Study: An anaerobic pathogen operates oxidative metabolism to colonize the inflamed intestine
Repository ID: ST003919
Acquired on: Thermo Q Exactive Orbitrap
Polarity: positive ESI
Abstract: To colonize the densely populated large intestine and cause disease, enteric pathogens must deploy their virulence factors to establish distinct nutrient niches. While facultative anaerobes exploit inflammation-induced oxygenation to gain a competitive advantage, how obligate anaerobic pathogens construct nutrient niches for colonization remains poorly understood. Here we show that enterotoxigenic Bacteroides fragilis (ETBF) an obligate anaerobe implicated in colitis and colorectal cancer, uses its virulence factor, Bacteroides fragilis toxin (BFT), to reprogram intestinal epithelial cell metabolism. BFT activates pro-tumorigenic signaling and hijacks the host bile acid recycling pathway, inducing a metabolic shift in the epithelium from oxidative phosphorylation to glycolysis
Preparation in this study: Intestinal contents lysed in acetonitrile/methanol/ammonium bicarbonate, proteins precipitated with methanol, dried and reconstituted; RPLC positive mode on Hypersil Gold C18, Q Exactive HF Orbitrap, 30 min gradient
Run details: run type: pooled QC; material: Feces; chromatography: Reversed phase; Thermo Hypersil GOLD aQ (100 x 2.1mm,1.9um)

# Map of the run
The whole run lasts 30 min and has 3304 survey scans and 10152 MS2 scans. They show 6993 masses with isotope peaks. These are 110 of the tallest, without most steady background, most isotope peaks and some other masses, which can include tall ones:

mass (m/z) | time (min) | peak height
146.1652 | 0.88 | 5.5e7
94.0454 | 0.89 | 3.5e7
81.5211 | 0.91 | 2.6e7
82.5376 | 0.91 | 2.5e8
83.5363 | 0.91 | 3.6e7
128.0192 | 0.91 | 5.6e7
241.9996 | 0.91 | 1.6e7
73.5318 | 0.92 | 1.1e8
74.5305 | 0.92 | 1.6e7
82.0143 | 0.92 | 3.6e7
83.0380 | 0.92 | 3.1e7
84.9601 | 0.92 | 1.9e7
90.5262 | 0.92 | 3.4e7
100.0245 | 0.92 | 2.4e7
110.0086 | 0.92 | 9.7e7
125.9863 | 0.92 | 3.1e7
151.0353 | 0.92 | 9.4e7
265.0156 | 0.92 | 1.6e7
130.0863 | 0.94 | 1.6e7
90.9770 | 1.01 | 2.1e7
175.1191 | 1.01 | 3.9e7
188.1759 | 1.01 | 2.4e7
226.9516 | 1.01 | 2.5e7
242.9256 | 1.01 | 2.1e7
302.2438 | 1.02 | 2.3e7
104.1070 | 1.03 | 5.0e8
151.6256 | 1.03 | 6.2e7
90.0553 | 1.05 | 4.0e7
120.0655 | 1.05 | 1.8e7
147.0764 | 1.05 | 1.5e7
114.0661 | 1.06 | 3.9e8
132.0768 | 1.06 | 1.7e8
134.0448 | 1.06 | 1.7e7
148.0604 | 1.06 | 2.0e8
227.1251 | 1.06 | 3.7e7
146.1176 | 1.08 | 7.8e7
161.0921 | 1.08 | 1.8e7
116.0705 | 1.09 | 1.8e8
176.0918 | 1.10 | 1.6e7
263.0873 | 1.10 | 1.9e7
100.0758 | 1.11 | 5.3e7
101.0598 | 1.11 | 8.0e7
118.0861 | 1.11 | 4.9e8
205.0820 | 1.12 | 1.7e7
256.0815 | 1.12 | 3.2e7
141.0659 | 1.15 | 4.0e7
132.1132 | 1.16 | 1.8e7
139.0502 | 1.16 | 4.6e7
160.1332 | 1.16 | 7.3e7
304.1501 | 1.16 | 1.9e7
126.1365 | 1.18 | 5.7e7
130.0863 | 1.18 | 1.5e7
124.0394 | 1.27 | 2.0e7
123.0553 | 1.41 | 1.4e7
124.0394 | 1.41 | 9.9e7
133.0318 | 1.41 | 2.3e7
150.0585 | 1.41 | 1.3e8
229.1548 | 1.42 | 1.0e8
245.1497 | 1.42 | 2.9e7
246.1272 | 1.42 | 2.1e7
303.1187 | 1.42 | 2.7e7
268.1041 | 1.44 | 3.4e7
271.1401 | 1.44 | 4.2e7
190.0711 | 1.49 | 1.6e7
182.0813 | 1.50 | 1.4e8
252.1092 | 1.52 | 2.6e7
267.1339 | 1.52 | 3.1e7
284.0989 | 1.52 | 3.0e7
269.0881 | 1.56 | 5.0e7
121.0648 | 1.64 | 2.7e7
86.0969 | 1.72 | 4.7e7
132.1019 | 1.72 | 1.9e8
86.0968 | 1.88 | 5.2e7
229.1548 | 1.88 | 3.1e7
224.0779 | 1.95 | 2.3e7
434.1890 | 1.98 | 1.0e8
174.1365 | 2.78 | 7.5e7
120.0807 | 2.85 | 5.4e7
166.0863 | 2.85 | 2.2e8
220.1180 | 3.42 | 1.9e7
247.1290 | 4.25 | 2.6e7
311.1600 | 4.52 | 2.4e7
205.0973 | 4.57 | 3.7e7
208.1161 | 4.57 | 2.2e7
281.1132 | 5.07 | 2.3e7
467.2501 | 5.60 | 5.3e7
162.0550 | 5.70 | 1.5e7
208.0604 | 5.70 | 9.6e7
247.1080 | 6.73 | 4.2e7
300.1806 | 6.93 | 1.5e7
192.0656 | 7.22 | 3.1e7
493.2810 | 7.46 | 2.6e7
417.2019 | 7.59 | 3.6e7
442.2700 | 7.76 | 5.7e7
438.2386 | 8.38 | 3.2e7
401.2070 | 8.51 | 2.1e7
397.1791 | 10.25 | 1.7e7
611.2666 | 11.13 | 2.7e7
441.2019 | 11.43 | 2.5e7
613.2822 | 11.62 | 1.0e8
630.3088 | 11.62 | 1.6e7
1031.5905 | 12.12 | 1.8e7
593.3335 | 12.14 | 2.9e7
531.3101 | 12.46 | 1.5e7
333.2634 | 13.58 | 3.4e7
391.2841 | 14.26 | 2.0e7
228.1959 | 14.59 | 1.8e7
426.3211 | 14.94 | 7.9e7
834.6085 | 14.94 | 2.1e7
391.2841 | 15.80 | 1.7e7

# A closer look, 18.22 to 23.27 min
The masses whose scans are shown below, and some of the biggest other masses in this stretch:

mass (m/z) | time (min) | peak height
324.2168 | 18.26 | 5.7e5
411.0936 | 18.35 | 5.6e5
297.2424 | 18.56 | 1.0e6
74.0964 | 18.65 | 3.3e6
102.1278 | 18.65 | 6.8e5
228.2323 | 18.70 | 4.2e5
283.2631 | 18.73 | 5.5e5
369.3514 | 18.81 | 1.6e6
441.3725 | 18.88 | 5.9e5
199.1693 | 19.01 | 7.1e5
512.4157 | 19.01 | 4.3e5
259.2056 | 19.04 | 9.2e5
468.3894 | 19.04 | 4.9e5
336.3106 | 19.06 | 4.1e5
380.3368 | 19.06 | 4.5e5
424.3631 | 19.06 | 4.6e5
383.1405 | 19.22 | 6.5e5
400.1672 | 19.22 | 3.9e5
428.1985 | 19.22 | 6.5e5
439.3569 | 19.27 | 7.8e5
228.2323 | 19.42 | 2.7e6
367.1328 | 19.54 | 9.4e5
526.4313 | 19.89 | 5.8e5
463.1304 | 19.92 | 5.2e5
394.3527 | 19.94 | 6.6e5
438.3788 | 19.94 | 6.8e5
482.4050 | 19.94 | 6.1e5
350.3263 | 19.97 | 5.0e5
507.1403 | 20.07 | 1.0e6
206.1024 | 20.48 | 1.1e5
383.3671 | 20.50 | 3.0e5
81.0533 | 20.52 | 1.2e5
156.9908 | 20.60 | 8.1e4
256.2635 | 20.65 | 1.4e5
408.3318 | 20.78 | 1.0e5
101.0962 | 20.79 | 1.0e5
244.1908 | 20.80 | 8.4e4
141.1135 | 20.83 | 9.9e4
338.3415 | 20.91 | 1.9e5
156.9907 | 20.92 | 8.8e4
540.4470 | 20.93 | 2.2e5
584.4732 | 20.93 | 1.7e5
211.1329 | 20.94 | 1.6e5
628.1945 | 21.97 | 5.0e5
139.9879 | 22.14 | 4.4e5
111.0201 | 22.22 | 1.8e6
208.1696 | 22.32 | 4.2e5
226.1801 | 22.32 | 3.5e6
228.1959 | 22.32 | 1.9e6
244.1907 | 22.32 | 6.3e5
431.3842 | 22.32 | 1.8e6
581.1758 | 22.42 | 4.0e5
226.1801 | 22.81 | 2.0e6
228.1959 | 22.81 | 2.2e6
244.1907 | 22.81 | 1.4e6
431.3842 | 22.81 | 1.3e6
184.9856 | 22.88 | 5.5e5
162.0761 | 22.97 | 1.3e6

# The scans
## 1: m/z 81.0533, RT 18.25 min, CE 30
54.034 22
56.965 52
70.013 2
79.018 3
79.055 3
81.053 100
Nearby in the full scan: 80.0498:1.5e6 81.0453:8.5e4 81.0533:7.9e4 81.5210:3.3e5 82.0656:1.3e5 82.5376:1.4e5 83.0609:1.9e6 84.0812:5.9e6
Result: No annotation. The spectrum may be mixed.

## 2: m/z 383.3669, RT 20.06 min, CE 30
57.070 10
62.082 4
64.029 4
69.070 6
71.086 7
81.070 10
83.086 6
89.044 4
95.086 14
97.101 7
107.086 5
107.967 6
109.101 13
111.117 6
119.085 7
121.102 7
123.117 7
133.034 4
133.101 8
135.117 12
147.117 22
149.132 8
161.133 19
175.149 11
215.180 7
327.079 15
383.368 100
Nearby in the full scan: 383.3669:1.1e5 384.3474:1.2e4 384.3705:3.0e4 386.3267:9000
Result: Composition C28H47+; not identified further. (p = 1.00). Likely class: Steroids and steroid derivatives.
Candidates, with the chance of each: Campesterol, CC(C)C(C)CCC(C)C1CCC2C3CC=C4CC(O)CCC4(C)C3CCC12C as [M+H-H2O]+: 0.26; 6alpha-hydroxycampestanol, CC(C)C(C)CCC(C)C1CCC2C3CC(O)C4CC(O)CCC4(C)C3CCC12C as [M+H-2H2O]+: 0.04; none of these: 0.70
Annotated peaks: 57.070 C4H9+; 69.070 C5H9+; 71.086 C5H11+; 81.070 C6H9+; 83.086 C6H11+; 95.086 C7H11+; 97.101 C7H13+; 107.086 C8H11+; 109.101 C8H13+; 111.117 C8H15+; 119.085 C9H11+; 121.102 C9H13+; 123.117 C9H15+; 133.101 C10H13+; 135.117 C10H15+; 147.117 C11H15+; 149.132 C11H17+; 161.133 C12H17+; 175.149 C13H19+; 215.180 C16H23+; 383.368 C28H47+ (precursor)

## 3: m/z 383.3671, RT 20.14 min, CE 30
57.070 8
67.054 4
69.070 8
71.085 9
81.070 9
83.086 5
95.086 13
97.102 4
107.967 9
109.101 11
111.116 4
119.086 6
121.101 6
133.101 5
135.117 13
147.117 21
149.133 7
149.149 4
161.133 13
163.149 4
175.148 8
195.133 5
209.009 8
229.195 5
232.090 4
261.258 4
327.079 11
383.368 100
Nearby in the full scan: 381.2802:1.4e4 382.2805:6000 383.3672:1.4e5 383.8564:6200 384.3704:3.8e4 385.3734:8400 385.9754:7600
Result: Composition C28H47+; not identified further. (p = 1.00).
Candidates, with the chance of each: Campesterol, CC(C)C(C)CCC(C)C1CCC2C3CC=C4CC(O)CCC4(C)C3CCC12C as [M+H-H2O]+: 0.05; 6alpha-hydroxycampestanol, CC(C)C(C)CCC(C)C1CCC2C3CC(O)C4CC(O)CCC4(C)C3CCC12C as [M+H-2H2O]+: 0.05; none of these: 0.90
Annotated peaks: 57.070 C4H9+; 67.054 C5H7+; 69.070 C5H9+; 71.085 C5H11+; 81.070 C6H9+; 83.086 C6H11+; 95.086 C7H11+; 97.102 C7H13+; 109.101 C8H13+; 111.116 C8H15+; 119.086 C9H11+; 121.101 C9H13+; 133.101 C10H13+; 135.117 C10H15+; 147.117 C11H15+; 149.133 C11H17+; 161.133 C12H17+; 163.149 C12H19+; 175.148 C13H19+; 229.195 C17H25+; 261.258 C19H33+; 383.368 C28H47+ (precursor)

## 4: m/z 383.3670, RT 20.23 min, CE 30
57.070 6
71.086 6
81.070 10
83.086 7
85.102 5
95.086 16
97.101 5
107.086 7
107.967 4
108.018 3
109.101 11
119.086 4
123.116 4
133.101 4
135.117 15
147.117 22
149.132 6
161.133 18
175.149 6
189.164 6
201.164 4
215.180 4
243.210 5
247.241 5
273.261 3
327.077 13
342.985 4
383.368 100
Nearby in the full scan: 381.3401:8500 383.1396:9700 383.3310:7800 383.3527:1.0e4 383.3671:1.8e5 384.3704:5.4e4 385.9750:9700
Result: Composition C28H47+; not identified further. (p = 1.00).
Candidates, with the chance of each: Campesterol, CC(C)C(C)CCC(C)C1CCC2C3CC=C4CC(O)CCC4(C)C3CCC12C as [M+H-H2O]+: 0.26; 6alpha-hydroxycampestanol, CC(C)C(C)CCC(C)C1CCC2C3CC(O)C4CC(O)CCC4(C)C3CCC12C as [M+H-2H2O]+: 0.04; none of these: 0.70
Annotated peaks: 57.070 C4H9+; 71.086 C5H11+; 81.070 C6H9+; 83.086 C6H11+; 85.102 C6H13+; 95.086 C7H11+; 97.101 C7H13+; 107.086 C8H11+; 109.101 C8H13+; 119.086 C9H11+; 123.116 C9H15+; 133.101 C10H13+; 135.117 C10H15+; 147.117 C11H15+; 149.132 C11H17+; 161.133 C12H17+; 175.149 C13H19+; 189.164 C14H21+; 201.164 C15H21+; 215.180 C16H23+; 243.210 C18H27+; 383.368 C28H47+ (precursor)

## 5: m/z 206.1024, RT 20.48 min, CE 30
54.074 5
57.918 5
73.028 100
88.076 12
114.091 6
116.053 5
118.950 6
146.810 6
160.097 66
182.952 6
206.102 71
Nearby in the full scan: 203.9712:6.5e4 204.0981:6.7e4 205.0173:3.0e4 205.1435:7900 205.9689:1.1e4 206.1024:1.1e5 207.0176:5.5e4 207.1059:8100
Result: C8H16NO5+; most likely C8H15NO5 as [M+H]+. No structure assigned. (p = 0.88). Likely class: Carboxylic acids and derivatives.
Candidates for C8H15NO5 [M+H]+, with the chance of each: O=COCCN(CCO)CCOC=O (in silico): 0.12; none of these: 0.88
Annotated peaks: 73.028 C3H5O2+; 88.076 C4H10NO+; 114.091 C6H12NO+ (C2H4O4 lost); 160.097 C7H14NO3+ (CH2O2 lost); 206.102 C8H16NO5+ (precursor)

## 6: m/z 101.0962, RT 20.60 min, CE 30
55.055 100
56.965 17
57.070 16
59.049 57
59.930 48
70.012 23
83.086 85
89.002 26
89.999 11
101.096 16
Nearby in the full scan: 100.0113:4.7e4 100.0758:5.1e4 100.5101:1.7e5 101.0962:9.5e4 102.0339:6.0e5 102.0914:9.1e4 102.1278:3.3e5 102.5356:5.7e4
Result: C6H13O+; most likely C6H12O as [M+H]+. No structure assigned. (p = 0.90) The spectrum may be mixed.
Candidates for C6H12O [M+H]+, with the chance of each: Methyl isobutyl ketone, CC(=O)CC(C)C: 0.34; 3-Hexen-1-ol, CCC=CCCO: 0.03; Ethyl isopropyl ketone, CCC(=O)C(C)C: 0.03; none of these: 0.60
Annotated peaks: 55.055 C4H7+ (C2H6O lost); 57.070 C4H9+ (C2H4O lost); 59.049 C3H7O+ (C3H6 lost); 83.086 C6H11+ (H2O lost); 101.096 C6H13O+ (precursor)

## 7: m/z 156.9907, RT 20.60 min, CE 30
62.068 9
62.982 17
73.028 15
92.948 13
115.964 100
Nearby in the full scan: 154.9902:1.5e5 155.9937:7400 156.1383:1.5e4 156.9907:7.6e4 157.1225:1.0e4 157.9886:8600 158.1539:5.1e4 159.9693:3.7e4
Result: Reads as inorganic or metal-containing ion. (p = 0.80)

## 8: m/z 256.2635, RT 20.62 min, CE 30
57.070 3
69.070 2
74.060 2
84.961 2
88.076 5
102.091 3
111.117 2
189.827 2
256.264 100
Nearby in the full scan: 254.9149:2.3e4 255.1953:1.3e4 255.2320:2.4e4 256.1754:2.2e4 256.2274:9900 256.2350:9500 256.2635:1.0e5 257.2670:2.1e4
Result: Composition C16H34NO+; not identified further. (p = 1.00).
Annotated peaks: 57.070 C4H9+; 69.070 C5H9+; 74.060 C3H8NO+; 88.076 C4H10NO+; 102.091 C5H12NO+; 111.117 C8H15+; 256.264 C16H34NO+ (precursor)

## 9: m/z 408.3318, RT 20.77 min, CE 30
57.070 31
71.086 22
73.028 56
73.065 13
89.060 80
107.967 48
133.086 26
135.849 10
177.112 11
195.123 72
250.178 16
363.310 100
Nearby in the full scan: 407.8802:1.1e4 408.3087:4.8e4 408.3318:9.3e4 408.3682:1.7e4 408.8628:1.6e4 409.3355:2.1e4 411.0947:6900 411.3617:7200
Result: Composition C21H46NO6+; not identified further. (p = 0.99).
Annotated peaks: 57.070 C4H9+; 71.086 C5H11+; 73.028 C3H5O2+; 73.065 C4H9O+; 195.123 C8H19O5+; 363.310 C20H43O5+ (CH3NO lost)

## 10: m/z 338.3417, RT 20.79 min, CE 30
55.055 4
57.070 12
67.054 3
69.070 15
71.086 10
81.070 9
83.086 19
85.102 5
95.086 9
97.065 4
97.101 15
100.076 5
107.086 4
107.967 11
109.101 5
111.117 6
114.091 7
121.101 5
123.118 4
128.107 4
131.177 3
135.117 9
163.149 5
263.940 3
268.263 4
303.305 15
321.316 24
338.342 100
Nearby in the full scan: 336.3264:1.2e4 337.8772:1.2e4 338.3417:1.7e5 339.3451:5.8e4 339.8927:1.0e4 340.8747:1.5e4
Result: Lipid FA 22:1 amide (C22H43NO, [M+H]+); chains and positions are not fixed. (p = 0.96).
Annotated peaks: 55.055 C4H7+; 57.070 C4H9+; 67.054 C5H7+; 69.070 C5H9+; 71.086 C5H11+; 81.070 C6H9+; 83.086 C6H11+; 85.102 C6H13+; 95.086 C7H11+; 97.065 C6H9O+; 97.101 C7H13+; 100.076 C5H10NO+; 107.086 C8H11+; 109.101 C8H13+; 111.117 C8H15+; 114.091 C6H12NO+; 121.101 C9H13+; 123.118 C9H15+; 128.107 C7H14NO+; 135.117 C10H15+; 163.149 C12H19+; 303.305 C22H39+ (H2O + NH3 lost); 321.316 C22H41O+ (NH3 lost); 338.342 C22H44NO+ (precursor)

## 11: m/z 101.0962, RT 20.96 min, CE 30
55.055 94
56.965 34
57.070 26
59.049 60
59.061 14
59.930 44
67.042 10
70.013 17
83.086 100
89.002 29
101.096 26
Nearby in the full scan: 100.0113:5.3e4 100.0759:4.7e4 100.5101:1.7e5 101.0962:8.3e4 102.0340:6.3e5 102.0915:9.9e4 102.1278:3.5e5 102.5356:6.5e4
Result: C6H13O+; most likely C6H12O as [M+H]+. No structure assigned. (p = 0.90) The spectrum may be mixed.
Candidates for C6H12O [M+H]+, with the chance of each: Methyl isobutyl ketone, CC(=O)CC(C)C: 0.34; 3-Hexen-1-ol, CCC=CCCO: 0.03; Ethyl isopropyl ketone, CCC(=O)C(C)C: 0.03; none of these: 0.60
Annotated peaks: 55.055 C4H7+ (C2H6O lost); 57.070 C4H9+ (C2H4O lost); 59.049 C3H7O+ (C3H6 lost); 83.086 C6H11+ (H2O lost); 101.096 C6H13O+ (precursor)

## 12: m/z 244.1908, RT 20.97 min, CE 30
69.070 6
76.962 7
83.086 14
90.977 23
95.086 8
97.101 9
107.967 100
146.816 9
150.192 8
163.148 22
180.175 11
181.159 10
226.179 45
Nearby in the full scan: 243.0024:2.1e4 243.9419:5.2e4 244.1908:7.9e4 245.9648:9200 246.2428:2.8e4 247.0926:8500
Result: C13H26NO3+; most likely C13H25NO3 as [M+H]+. No structure assigned. Some main peaks are unassigned, so the spectrum may be mixed.

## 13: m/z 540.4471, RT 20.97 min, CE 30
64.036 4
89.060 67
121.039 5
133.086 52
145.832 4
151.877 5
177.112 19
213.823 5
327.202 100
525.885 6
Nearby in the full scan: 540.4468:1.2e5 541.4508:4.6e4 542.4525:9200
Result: Tentatively CCCCCCCCCCCCCCOCCOCCOCCOCCOCCOCCOCCO or a related isomer (C28H58O8, [M+NH4]+). (p = 0.60).
Annotated peaks: 327.202 C14H31O8+

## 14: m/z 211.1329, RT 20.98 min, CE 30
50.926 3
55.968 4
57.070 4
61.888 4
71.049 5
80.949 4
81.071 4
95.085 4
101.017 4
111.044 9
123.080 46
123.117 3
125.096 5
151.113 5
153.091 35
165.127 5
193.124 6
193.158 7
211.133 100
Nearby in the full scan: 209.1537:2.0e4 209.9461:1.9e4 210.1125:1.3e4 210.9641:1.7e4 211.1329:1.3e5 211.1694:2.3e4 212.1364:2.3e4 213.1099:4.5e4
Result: C12H19O3+; most likely C12H18O3 as [M+H]+. No structure assigned. (p = 0.80).
Annotated peaks: 57.070 C4H9+; 71.049 C4H7O+; 81.071 C6H9+; 95.085 C7H11+; 111.044 C6H7O2+; 123.080 C8H11O+ (C4H8O2 lost); 123.117 C9H15+ (C3H4O3 lost); 125.096 C8H13O+ (C4H6O2 lost); 153.091 C9H13O2+ (C3H6O lost); 165.127 C11H17O+ (CH2O2 lost); 211.133 C12H19O3+ (precursor)

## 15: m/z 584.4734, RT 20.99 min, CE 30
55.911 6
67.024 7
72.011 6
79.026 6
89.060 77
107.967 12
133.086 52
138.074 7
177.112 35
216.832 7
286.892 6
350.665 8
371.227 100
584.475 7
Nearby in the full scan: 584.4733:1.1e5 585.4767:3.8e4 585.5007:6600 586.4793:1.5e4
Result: Tentatively CCCCCCCCCCCCCCOCCOCCOCCOCCOCCOCCOCCOCCO or a related isomer (C30H62O9, [M+NH4]+). (p = 0.57).
Annotated peaks: 89.060 C4H9O2+; 133.086 C6H13O3+; 177.112 C8H17O4+; 371.227 C16H35O9+; 584.475 C30H66NO9+ (precursor)

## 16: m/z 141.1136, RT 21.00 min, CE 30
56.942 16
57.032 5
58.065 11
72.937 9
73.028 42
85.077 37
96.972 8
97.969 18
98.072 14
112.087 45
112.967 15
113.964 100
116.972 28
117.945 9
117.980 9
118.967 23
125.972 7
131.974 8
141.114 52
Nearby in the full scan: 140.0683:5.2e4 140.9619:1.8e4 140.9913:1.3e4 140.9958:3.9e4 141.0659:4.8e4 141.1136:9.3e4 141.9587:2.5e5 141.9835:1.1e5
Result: Composition C6H13N4+; not identified further. Some main peaks are unassigned, so the spectrum may be mixed. The spectrum may be mixed.

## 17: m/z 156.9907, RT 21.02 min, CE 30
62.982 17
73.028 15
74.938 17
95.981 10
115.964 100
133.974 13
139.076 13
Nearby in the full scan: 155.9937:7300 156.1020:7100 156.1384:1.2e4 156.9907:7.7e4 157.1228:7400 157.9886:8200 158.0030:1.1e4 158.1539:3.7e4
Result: Reads as inorganic or metal-containing ion. (p = 0.80)

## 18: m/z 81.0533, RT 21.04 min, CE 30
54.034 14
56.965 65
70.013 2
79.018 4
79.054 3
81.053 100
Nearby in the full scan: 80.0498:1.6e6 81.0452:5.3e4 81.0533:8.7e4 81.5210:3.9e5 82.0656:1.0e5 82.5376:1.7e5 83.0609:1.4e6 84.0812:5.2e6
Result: Not annotated. The spectrum may be mixed.

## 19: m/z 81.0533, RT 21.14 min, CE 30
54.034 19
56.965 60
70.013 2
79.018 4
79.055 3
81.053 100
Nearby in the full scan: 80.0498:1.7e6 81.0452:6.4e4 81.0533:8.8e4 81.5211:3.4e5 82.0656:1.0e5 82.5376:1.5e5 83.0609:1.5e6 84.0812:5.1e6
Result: No annotation. The spectrum may be mixed.

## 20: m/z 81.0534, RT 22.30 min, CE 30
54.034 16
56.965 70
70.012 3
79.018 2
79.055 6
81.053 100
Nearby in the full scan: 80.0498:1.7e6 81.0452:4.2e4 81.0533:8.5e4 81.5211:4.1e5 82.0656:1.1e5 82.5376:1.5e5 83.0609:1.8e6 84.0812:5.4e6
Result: No confident match or formula. The spectrum may be mixed.

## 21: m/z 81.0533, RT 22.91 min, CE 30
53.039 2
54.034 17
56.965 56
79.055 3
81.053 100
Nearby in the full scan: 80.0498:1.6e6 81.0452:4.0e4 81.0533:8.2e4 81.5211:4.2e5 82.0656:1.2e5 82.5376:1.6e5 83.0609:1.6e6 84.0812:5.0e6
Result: Unknown. The spectrum may be mixed.

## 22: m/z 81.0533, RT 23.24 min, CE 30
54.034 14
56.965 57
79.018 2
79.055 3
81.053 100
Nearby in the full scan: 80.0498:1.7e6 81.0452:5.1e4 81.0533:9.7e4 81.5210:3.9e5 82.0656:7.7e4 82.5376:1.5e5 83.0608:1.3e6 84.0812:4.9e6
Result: Not annotated. The spectrum may be mixed.

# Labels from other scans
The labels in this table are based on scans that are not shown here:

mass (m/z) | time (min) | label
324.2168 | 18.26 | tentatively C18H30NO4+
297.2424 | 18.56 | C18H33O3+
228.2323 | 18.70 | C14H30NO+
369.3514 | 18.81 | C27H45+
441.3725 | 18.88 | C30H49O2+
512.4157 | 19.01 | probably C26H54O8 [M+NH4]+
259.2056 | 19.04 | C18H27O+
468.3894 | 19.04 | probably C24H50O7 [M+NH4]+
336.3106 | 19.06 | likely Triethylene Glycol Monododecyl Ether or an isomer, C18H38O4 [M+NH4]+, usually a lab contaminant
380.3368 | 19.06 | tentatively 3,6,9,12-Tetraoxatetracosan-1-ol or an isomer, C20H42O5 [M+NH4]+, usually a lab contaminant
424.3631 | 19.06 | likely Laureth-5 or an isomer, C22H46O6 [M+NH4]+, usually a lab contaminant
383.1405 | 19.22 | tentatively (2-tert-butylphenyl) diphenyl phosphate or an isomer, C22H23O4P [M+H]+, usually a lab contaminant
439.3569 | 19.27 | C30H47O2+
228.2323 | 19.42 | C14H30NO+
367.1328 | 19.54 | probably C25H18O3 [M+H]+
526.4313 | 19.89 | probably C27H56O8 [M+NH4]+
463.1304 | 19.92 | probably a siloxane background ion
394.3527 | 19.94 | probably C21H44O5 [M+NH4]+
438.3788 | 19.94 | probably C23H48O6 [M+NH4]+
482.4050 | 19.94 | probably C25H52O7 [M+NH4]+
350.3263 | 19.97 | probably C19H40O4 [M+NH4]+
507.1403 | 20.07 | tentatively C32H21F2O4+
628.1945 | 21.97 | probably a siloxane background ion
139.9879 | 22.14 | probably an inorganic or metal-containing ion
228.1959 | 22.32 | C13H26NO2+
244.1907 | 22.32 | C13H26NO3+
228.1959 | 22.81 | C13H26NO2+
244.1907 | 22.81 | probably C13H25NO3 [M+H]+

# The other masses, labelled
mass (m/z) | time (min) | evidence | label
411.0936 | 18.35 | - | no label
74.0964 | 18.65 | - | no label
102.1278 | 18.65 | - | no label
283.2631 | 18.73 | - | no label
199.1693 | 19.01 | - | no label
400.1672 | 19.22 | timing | probably [M+NH4]+ of the molecule that gives 383.1405 (tentatively (2-tert-butylphenyl) diphenyl phosphate or an isomer), usually a lab contaminant
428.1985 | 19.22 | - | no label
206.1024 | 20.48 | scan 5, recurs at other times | probably C8H15NO5 [M+H]+ (perhaps background, or a peak's tail)
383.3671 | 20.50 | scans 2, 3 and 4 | C28H47+
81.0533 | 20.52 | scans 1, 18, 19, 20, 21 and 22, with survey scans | probably an isotope peak of 80.0498
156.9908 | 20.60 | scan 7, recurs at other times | probably an inorganic or metal-containing ion (perhaps background, or a peak's tail)
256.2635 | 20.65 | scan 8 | C16H34NO+
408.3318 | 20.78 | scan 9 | C21H46NO6+
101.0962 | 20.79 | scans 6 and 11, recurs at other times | probably C6H12O [M+H]+ (the spectrum may be mixed) (perhaps background, or a peak's tail)
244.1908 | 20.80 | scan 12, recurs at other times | probably C13H25NO3 [M+H]+ (the spectrum may be mixed) (perhaps background, or a peak's tail)
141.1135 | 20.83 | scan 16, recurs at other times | probably C6H13N4+ (the spectrum may be mixed) (perhaps background, or a peak's tail)
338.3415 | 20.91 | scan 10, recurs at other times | FA 22:1 amide, C22H43NO [M+H]+, usually a lab contaminant (perhaps background, or a peak's tail)
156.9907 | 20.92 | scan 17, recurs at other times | probably an inorganic or metal-containing ion (perhaps background, or a peak's tail)
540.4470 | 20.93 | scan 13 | tentatively CCCCCCCCCCCCCCOCCOCCOCCOCCOCCOCCOCCO or an isomer, C28H58O8 [M+NH4]+, usually a lab contaminant
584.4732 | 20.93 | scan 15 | tentatively CCCCCCCCCCCCCCOCCOCCOCCOCCOCCOCCOCCOCCO or an isomer, C30H62O9 [M+NH4]+, usually a lab contaminant
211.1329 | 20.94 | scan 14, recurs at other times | probably C12H18O3 [M+H]+ (perhaps background, or a peak's tail)
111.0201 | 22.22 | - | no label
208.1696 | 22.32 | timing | probably [M+H-2H2O]+ of the molecule that gives 244.1907 (C13H25NO3)
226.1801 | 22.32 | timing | probably [M+H-H2O]+ of the molecule that gives 244.1907 (C13H25NO3)
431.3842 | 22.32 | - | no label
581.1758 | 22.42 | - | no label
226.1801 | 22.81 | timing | probably [M+H-H2O]+ of the molecule that gives 244.1907 (C13H25NO3)
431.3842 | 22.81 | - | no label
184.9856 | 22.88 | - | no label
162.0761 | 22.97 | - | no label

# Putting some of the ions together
- At 19.22 min, 2 masses probably come from one molecule, tentatively (2-tert-butylphenyl) diphenyl phosphate or an isomer (C22H23O4P), usually a lab contaminant: 383.1405 [M+H]+ and 400.1672 [M+NH4]+.
- At 22.32 min, 3 masses probably come from one molecule, C13H25NO3: 244.1907 [M+H]+, 226.1801 [M+H-H2O]+ and 208.1696 [M+H-2H2O]+.
- At 22.81 min, 2 masses probably come from one molecule, C13H25NO3: 244.1907 [M+H]+ and 226.1801 [M+H-H2O]+.